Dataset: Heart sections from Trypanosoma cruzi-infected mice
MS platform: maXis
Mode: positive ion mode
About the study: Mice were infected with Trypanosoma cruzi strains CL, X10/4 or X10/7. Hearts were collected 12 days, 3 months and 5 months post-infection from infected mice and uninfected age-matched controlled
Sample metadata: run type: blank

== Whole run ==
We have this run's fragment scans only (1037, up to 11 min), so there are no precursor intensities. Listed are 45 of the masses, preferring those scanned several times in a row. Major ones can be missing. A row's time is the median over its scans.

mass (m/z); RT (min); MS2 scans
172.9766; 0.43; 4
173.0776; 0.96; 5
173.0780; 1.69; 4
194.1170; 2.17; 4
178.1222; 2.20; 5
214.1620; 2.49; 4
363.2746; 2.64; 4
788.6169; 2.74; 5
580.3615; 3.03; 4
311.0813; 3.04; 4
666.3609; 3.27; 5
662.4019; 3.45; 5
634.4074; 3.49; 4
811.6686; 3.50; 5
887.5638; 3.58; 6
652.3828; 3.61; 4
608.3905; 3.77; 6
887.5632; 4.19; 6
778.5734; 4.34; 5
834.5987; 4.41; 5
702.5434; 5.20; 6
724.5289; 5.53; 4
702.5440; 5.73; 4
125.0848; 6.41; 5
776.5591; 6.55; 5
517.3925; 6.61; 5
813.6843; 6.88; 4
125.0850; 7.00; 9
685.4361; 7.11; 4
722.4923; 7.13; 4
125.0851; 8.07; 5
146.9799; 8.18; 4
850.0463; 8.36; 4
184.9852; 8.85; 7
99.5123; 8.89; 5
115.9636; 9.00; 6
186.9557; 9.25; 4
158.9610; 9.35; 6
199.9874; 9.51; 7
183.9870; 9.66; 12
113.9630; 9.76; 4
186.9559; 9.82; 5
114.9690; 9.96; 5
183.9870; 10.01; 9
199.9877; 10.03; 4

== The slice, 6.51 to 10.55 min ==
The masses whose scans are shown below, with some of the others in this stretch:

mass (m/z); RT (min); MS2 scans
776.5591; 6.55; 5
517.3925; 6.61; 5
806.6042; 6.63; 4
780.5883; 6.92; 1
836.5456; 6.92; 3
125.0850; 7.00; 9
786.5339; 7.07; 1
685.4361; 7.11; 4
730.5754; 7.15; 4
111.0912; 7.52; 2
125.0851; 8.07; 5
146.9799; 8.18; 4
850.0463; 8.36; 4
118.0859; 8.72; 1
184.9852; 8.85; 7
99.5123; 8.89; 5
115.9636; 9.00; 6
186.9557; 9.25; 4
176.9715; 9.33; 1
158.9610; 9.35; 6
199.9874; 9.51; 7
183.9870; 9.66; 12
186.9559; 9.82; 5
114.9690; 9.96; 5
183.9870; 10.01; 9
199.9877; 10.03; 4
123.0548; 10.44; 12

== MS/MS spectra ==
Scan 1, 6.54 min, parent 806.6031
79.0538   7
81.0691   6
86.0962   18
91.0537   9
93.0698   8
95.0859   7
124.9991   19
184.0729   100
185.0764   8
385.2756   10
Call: Best ion formula, uncertain: C47H85NO7P+. Class: Glycerophospholipids.
Assigned peaks:
  m/z 79.0538 C6H7+
  m/z 81.0691 C6H9+
  m/z 86.0962 C5H12N+
  m/z 91.0537 C7H7+
  m/z 93.0698 C7H9+
  m/z 95.0859 C7H11+

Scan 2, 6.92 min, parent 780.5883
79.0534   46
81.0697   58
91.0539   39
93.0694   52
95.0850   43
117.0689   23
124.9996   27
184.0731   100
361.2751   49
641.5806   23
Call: Best ion formula, uncertain: C45H83NO7P+. Class: Glycerophospholipids.
Assigned peaks:
  m/z 79.0534 C6H7+
  m/z 81.0697 C6H9+
  m/z 91.0539 C7H7+
  m/z 93.0694 C7H9+
  m/z 95.0850 C7H11+
  m/z 117.0689 C9H9+
  m/z 361.2751 C26H35N+•
  m/z 641.5806 C43H77O3+

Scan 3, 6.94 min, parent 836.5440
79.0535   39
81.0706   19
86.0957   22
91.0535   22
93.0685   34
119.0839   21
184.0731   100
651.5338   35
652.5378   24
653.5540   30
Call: PS 40:6, C46H78NO10P, [M+H]+; phosphatidylserine by its class-specific fragments.
Assigned peaks:
  m/z 79.0535 C6H7+
  m/z 91.0535 C7H7+
  m/z 93.0685 C7H9+
  m/z 651.5338 C43H71O4+
  m/z 652.5378 C39H75NO4P+

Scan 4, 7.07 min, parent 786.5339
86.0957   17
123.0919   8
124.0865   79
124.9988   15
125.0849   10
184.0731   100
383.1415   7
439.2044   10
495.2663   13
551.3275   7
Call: By mass alone: 123.0919 C7H11N2+, 86.0957 C5H12N+. Formula: undetermined. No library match.

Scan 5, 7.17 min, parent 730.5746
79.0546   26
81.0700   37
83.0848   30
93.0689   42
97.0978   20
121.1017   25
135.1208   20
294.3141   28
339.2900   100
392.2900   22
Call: Likely formula C41H80NO7P ([M+H]+, ion C41H81NO7P+). Class: Glycerophospholipids.
Assigned peaks:
  m/z 79.0546 C6H7+
  m/z 81.0700 C6H9+
  m/z 83.0848 C6H11+
  m/z 93.0689 C7H9+
  m/z 294.3141 C20H40N+
  m/z 339.2900 C24H37N+•
  m/z 392.2900 C20H43NO4P+

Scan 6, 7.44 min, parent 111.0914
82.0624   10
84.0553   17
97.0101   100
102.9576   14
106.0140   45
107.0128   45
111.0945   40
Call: Best ion formula, uncertain: C6H11N2+. Much of the strong signal is not assigned to this ion.

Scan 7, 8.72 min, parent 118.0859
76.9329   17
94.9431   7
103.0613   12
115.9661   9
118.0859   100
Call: Best ion formula, uncertain: C5H12NO2+.

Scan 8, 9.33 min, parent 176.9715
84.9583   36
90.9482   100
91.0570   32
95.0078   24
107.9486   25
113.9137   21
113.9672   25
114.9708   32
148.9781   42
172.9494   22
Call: Likely inorganic or metal-containing ion.

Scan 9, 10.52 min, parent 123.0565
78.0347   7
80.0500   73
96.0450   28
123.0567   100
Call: Losses from the precursor: HCN to 96.0450, HNCO to 80.0500. By mass alone: 80.0500 C5H6N+. Formula: undetermined. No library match.

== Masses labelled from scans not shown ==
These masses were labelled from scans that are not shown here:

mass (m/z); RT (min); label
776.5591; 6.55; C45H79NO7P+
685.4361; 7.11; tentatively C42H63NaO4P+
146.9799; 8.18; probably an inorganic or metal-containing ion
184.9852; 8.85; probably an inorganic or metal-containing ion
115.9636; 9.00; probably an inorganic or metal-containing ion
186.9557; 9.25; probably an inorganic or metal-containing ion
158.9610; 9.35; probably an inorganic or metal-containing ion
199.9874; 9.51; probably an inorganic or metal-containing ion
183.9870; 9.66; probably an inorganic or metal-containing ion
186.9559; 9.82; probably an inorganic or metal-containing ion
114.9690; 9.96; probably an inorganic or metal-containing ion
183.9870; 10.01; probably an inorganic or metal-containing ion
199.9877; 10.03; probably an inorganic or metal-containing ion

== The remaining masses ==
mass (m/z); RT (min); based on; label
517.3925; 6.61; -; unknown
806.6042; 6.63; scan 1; tentatively C47H85NO7P+
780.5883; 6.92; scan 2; tentatively C45H83NO7P+
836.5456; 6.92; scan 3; PS 40:6, C46H78NO10P [M+H]+
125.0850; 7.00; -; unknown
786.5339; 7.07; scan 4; unknown
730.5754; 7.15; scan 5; probably C41H80NO7P [M+H]+
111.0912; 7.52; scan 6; tentatively C6H11N2+ (the spectrum may be mixed)
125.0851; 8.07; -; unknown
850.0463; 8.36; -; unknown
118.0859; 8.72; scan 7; tentatively C5H12NO2+
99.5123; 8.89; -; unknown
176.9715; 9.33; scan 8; probably an inorganic or metal-containing ion
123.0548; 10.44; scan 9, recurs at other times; unknown (perhaps background, or a peak's tail)